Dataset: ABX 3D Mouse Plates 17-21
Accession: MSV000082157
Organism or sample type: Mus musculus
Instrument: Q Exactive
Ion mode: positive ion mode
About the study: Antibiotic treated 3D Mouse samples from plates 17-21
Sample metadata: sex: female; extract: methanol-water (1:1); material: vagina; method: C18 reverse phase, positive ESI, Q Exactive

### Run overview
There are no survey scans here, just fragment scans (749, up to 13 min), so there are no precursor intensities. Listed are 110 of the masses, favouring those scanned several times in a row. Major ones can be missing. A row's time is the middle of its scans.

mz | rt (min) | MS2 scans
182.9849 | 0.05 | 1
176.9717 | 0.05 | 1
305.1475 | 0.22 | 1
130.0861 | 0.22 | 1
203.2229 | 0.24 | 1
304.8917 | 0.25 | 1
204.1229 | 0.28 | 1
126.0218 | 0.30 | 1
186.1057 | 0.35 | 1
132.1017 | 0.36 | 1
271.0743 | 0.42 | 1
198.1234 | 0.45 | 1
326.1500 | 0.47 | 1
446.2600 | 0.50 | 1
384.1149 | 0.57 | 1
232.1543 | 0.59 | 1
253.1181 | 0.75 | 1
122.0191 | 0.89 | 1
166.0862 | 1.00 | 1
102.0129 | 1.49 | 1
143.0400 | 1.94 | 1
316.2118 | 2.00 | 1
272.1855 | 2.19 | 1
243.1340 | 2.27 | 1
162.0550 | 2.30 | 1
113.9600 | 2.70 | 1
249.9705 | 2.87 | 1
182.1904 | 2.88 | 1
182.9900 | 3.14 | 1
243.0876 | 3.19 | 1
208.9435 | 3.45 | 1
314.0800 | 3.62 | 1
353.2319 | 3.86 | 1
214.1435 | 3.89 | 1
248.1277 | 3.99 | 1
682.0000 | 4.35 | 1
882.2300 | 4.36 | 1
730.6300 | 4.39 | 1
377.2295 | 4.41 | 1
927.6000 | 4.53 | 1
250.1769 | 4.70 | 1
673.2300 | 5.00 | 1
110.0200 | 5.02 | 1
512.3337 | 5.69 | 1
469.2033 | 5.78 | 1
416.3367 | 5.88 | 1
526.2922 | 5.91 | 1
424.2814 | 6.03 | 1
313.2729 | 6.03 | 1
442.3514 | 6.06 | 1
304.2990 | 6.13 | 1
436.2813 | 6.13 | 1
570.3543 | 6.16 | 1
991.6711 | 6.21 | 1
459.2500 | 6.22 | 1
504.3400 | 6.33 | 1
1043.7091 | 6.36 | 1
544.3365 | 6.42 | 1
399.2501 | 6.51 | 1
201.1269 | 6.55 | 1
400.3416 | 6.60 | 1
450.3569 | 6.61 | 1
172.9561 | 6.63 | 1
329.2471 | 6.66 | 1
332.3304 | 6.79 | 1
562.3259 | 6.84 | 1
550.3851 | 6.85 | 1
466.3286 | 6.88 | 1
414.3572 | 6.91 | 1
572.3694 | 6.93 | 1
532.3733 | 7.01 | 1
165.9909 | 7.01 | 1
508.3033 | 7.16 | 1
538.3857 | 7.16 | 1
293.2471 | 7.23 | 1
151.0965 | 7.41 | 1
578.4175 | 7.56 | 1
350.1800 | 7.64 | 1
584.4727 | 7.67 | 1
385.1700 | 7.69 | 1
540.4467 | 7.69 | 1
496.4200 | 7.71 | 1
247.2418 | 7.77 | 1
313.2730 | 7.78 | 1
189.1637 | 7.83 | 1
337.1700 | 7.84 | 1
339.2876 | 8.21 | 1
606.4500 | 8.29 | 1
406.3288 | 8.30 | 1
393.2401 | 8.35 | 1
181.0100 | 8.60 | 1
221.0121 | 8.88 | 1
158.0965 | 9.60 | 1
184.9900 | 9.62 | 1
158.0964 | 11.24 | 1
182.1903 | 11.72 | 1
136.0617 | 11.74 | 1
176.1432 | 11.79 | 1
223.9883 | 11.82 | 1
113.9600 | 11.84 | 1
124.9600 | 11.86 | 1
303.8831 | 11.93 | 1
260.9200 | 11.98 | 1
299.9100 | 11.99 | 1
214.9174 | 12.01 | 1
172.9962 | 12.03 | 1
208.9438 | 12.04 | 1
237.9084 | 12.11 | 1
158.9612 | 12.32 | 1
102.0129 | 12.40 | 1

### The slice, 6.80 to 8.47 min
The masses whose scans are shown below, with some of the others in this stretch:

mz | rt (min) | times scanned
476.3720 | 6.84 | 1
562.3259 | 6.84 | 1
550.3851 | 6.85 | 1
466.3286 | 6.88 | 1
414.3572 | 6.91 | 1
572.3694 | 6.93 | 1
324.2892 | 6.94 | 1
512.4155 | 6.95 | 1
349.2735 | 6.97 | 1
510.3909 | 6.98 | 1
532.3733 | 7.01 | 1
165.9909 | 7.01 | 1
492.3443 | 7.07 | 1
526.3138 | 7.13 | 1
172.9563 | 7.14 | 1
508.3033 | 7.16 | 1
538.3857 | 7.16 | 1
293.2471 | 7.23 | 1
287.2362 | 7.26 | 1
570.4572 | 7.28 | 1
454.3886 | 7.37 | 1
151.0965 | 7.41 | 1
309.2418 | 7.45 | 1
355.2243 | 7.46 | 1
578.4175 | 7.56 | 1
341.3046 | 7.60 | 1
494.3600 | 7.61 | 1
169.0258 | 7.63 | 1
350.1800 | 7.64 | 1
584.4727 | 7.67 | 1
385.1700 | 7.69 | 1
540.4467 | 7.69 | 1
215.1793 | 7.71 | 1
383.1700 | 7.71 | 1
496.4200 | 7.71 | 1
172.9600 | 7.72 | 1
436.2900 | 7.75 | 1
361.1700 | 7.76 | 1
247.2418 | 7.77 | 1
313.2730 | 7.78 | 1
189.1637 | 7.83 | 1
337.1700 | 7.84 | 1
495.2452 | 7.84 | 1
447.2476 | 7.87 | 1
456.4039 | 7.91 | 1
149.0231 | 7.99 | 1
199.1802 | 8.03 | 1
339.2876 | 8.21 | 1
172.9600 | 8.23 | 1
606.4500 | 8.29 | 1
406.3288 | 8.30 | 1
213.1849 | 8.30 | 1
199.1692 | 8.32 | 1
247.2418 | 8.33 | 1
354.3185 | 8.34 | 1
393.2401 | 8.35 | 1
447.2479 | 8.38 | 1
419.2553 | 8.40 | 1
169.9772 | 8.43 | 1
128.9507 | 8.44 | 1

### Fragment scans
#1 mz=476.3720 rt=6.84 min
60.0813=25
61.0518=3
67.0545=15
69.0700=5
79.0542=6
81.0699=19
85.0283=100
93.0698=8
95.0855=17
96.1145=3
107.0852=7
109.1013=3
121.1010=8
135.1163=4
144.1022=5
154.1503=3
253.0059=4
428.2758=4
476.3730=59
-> The ion is C29H50NO4+. Class: Fatty Acyls.
Fragment ions: 60.0813 = C3H10N+; 67.0545 = C5H7+; 69.0700 = C5H9+; 79.0542 = C6H7+; 81.0699 = C6H9+; 85.0283 = C4H5O2+; 93.0698 = C7H9+; 95.0855 = C7H11+; 107.0852 = C8H11+; 121.1010 = C9H13+; 144.1022 = C7H14NO2+; 476.3730 = C29H50NO4+ (precursor)

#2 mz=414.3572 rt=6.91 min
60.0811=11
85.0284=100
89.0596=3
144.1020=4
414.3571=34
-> [M+H]+ of CAR 17:0, C24H47NO4 (rule-based lipid annotation).
Fragment ions: 60.0811 = C3H10N+; 85.0284 = C4H5O2+; 414.3571 = C24H48NO4+ (precursor)

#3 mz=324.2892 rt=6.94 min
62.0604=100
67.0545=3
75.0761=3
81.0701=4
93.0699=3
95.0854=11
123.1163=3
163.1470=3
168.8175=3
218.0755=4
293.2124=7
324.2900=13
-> NAE 18:2, C20H37NO2, [M+H]+; N-acylethanolamine by its class-specific fragments.
Fragment ions: 62.0604 = C2H8NO+; 81.0701 = C6H9+; 95.0854 = C7H11+; 324.2900 = C20H38NO2+ (precursor)

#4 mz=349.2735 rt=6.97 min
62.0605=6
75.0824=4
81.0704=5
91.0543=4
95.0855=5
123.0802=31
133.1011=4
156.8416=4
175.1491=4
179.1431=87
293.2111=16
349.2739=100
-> The ion is C22H37O3+.
Fragment ions: 81.0704 = C6H9+; 91.0543 = C7H7+; 95.0855 = C7H11+; 123.0802 = C8H11O+; 133.1011 = C10H13+; 179.1431 = C12H19O+ (C10H18O2 lost); 293.2111 = C18H29O3+ (C4H8 lost); 349.2739 = C22H37O3+ (precursor)

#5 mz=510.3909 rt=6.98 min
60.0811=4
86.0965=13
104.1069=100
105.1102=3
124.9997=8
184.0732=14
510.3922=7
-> Lipid LPC O-18:0 (C26H56NO6P, [M+H]+), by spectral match. (ether lysophosphatidylcholine).
Fragment ions: 60.0811 = C3H10N+; 86.0965 = C5H12N+; 104.1069 = C5H14NO+; 124.9997 = C2H6O4P+; 184.0732 = C5H15NO4P+; 510.3922 = C26H57NO6P+ (precursor)

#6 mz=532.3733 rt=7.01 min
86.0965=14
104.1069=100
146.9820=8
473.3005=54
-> Appears at about the same time as scan 5, and together they fit one molecule, C26H56NO6P, as [M+H]+ there and [M+Na]+ here. Probably LPC O-18:0, C26H56NO6P, as [M+Na]+.
Fragment ions: 86.0965 = C5H12N+; 104.1069 = C5H14NO+; 146.9820 = C2H5NaO4P+; 473.3005 = C23H47NaO6P+ (C3H9N lost)

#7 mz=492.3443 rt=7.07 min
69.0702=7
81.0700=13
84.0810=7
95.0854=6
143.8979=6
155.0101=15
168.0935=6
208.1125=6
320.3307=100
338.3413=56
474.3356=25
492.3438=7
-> [M+H]+ of LPE O-20:2, C25H50NO6P.
Fragment ions: 69.0702 = C5H9+; 81.0700 = C6H9+; 84.0810 = C5H10N+; 95.0854 = C7H11+; 155.0101 = C3H8O5P+; 208.1125 = C15H14N+; 320.3307 = C22H42N+ (C3H9O6P lost); 338.3413 = C22H44NO+ (C3H7O5P lost); 474.3356 = C25H49NO5P+ (H2O lost); 492.3438 = C25H51NO6P+ (precursor)

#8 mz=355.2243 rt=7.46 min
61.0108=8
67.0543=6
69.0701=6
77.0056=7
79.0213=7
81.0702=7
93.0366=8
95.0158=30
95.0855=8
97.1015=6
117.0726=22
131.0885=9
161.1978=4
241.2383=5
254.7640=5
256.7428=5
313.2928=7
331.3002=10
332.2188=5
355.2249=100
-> Tentative composition C21H32NaO3+. Another ion of the same compound would help confirm this.

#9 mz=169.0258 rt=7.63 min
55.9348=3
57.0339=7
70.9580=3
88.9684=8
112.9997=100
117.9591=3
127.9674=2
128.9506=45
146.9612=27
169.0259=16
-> Likely formula C4H9O5P ([M+H]+, ion C4H10O5P+).
Fragment ions: 57.0339 = C3H5O+ (CH5O4P lost); 112.9997 = CH6O4P+ (C3H4O lost); 169.0259 = C4H10O5P+ (precursor)
Chance of each structure for C4H9O5P [M+H]+: methyl oxiran-2-ylmethyl hydrogen phosphate, COP(=O)(O)OCC1CO1 13%; COP1(=O)OCC(O)CO1 3%; none of these 84%

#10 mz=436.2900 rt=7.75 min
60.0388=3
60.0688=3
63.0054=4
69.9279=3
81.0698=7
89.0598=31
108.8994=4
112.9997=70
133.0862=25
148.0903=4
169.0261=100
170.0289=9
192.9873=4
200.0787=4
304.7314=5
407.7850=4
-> Low-mass fragments fit 133.0862 C6H13O3+, 89.0598 C4H9O2+, 81.0698 C6H9+.

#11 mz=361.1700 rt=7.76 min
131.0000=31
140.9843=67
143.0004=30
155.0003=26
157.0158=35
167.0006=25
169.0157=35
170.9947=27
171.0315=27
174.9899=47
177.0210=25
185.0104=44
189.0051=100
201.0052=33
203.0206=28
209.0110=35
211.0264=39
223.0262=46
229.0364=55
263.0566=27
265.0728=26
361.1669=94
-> Probably not a sample metabolite as such: nickel adduct ion, NiC17H35O2S+.

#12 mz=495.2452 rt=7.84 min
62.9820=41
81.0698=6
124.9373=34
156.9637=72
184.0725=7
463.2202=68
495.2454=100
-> Losses from the precursor: CH4O to 463.2202. Low-mass fragments fit 81.0698 C6H9+.

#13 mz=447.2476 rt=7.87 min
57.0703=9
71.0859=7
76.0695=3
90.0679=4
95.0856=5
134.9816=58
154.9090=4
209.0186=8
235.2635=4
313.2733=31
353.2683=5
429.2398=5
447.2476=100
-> Tentatively CCCCCCCCCCCCCCCC(=O)OCC(O)COP(=O)(O)OC or a related isomer (C20H41O7P, [M+Na]+). Class: Glycerophospholipids.
Fragment ions: 57.0703 = C4H9+; 71.0859 = C5H11+; 95.0856 = C7H11+; 134.9816 = CH5NaO4P+; 209.0186 = C4H11NaO6P+; 313.2733 = C19H37O3+ (CH4NaO4P lost); 447.2476 = C20H41NaO7P+ (precursor)

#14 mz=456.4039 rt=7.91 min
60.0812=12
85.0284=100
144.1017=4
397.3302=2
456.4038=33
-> Lipid: CAR 20:0 (C27H53NO4, [M+H]+).
Fragment ions: 60.0812 = C3H10N+; 85.0284 = C4H5O2+; 144.1017 = C7H14NO2+; 456.4038 = C27H54NO4+ (precursor)

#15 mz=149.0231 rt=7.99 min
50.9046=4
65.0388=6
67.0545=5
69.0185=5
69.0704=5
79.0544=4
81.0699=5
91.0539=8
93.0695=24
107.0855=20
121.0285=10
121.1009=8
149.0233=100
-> The ion is C8H5O3+.

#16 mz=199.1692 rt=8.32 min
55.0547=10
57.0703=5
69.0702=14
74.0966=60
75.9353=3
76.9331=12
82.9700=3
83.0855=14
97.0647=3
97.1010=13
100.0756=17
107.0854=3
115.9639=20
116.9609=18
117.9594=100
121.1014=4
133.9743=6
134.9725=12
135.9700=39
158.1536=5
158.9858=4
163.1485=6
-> Likely formula C12H22O2 ([M+H]+, ion C12H23O2+). Some main peaks are unassigned, so the spectrum may be mixed.

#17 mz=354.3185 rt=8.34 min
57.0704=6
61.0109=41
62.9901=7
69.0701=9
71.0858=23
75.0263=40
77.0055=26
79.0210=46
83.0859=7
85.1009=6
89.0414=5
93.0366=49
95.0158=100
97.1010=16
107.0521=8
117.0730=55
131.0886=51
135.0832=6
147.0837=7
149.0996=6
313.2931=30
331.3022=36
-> Low-mass fragments fit 97.1010 C7H13+, 85.1009 C6H13+, 83.0859 C6H11+, 71.0858 C5H11+, 69.0701 C5H9+, 57.0704 C4H9+.

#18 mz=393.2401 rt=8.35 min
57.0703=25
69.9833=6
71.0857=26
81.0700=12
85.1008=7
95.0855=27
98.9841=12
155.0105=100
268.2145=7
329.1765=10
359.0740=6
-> The ion is C19H38O6P+. Class: Glycerophospholipids.
Fragment ions: 57.0703 = C4H9+; 71.0857 = C5H11+; 81.0700 = C6H9+; 85.1008 = C6H13+; 95.0855 = C7H11+; 98.9841 = H4O4P+; 155.0105 = C3H8O5P+

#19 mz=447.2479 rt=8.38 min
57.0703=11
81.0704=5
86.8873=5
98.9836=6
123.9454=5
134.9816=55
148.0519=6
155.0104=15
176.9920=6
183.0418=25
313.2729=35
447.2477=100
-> Tentatively CCCCCCCCCCCCCCCC(=O)OCC(O)COP(=O)(O)OC or a related isomer (C20H41O7P, [M+Na]+). Class: Glycerophospholipids.
Fragment ions: 57.0703 = C4H9+; 81.0704 = C6H9+; 134.9816 = CH5NaO4P+; 148.0519 = C9H8O2+•; 176.9920 = C3H7NaO5P+; 313.2729 = C19H37O3+ (CH4NaO4P lost); 447.2477 = C20H41NaO7P+ (precursor)

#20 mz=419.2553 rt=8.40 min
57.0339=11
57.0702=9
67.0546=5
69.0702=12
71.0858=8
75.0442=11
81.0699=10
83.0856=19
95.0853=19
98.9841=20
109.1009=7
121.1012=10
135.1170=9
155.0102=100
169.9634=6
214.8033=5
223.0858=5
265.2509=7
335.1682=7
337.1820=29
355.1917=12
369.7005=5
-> The ion is C21H40O6P+. Class: Glycerophospholipids.
Fragment ions: 57.0339 = C3H5O+; 57.0702 = C4H9+; 67.0546 = C5H7+; 69.0702 = C5H9+; 71.0858 = C5H11+; 75.0442 = C3H7O2+; 81.0699 = C6H9+; 83.0856 = C6H11+; 95.0853 = C7H11+; 98.9841 = H4O4P+; 109.1009 = C8H13+; 121.1012 = C9H13+; 135.1170 = C10H15+; 155.0102 = C3H8O5P+

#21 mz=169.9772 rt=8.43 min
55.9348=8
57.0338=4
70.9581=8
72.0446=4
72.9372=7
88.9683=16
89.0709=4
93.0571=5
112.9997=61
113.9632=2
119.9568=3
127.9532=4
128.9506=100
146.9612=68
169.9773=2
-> Reads as inorganic or metal-containing ion.

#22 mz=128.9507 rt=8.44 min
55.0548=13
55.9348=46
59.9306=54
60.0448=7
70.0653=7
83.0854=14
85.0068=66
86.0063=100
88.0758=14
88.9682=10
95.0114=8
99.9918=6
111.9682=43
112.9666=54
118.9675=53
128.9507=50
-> Reads as inorganic or metal-containing ion. This scan alone may not settle the call.

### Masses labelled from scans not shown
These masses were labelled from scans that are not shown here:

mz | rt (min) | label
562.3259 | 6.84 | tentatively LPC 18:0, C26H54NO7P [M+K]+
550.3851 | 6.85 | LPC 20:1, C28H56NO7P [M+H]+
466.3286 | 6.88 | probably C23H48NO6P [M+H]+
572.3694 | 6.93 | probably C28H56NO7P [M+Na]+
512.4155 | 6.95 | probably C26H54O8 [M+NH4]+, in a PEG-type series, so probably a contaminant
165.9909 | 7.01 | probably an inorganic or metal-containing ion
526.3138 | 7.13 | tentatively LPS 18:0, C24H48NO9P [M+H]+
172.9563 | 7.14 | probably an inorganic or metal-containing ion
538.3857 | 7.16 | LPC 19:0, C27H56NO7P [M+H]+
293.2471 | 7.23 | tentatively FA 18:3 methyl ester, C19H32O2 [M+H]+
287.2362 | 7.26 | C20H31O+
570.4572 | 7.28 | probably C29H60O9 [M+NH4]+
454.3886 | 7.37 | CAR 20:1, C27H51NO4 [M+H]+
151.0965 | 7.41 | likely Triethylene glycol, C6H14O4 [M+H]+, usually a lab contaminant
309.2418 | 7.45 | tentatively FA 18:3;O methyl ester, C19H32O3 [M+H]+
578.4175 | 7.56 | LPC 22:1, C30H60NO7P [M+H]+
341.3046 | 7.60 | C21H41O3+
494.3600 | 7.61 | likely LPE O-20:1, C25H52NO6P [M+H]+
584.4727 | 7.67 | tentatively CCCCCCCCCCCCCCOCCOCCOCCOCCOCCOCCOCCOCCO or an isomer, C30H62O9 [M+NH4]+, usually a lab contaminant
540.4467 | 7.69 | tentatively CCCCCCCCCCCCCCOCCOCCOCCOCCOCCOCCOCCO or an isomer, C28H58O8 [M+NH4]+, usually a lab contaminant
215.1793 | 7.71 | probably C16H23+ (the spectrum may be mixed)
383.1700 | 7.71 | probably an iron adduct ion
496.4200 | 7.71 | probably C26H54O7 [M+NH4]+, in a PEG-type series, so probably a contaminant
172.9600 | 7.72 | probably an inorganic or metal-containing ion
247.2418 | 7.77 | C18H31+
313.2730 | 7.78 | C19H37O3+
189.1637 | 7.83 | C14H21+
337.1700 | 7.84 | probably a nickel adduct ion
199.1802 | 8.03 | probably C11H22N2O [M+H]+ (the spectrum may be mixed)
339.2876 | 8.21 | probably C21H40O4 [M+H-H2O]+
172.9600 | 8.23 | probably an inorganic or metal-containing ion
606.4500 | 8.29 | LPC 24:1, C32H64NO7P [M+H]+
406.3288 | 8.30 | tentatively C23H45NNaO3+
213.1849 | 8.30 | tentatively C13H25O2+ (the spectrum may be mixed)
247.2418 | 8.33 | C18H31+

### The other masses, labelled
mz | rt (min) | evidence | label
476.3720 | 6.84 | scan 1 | C29H50NO4+
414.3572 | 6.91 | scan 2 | CAR 17:0, C24H47NO4 [M+H]+
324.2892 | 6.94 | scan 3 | NAE 18:2, C20H37NO2 [M+H]+
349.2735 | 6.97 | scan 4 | C22H37O3+
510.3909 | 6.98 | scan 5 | putatively LPC O-18:0, C26H56NO6P [M+H]+
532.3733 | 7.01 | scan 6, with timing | probably [M+Na]+ of the molecule that gives 510.3909 (putatively LPC O-18:0)
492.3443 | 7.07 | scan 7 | LPE O-20:2, C25H50NO6P [M+H]+
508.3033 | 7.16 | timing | probably [M+H-H2O]+ of the molecule that gives 526.3138 (tentatively LPS 18:0)
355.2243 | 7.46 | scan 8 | tentatively C21H32NaO3+
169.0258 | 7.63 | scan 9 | probably C4H9O5P [M+H]+
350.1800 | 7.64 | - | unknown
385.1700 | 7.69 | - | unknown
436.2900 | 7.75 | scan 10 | unknown
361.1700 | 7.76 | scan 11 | probably a nickel adduct ion
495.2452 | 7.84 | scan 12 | unknown
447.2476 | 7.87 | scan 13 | tentatively CCCCCCCCCCCCCCCC(=O)OCC(O)COP(=O)(O)OC or an isomer, C20H41O7P [M+Na]+
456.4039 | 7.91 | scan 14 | CAR 20:0, C27H53NO4 [M+H]+
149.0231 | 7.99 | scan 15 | probably C8H5O3+
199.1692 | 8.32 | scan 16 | probably C12H22O2 [M+H]+ (the spectrum may be mixed)
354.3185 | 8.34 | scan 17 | unknown
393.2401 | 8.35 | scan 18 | C19H38O6P+
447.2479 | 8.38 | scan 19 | tentatively CCCCCCCCCCCCCCCC(=O)OCC(O)COP(=O)(O)OC or an isomer, C20H41O7P [M+Na]+
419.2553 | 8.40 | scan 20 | C21H40O6P+
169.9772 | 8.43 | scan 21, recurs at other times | probably an inorganic or metal-containing ion (perhaps background, or a peak's tail)
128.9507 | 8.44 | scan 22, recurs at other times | probably an inorganic or metal-containing ion (perhaps background, or a peak's tail)

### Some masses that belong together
- At 6.98 min, 2 masses probably come from one molecule, putatively LPC O-18:0 (C26H56NO6P): 510.3909 [M+H]+ and 532.3733 [M+Na]+.
- At 7.13 min, 2 masses probably come from one molecule, tentatively LPS 18:0 (C24H48NO9P): 526.3138 [M+H]+ and 508.3033 [M+H-H2O]+.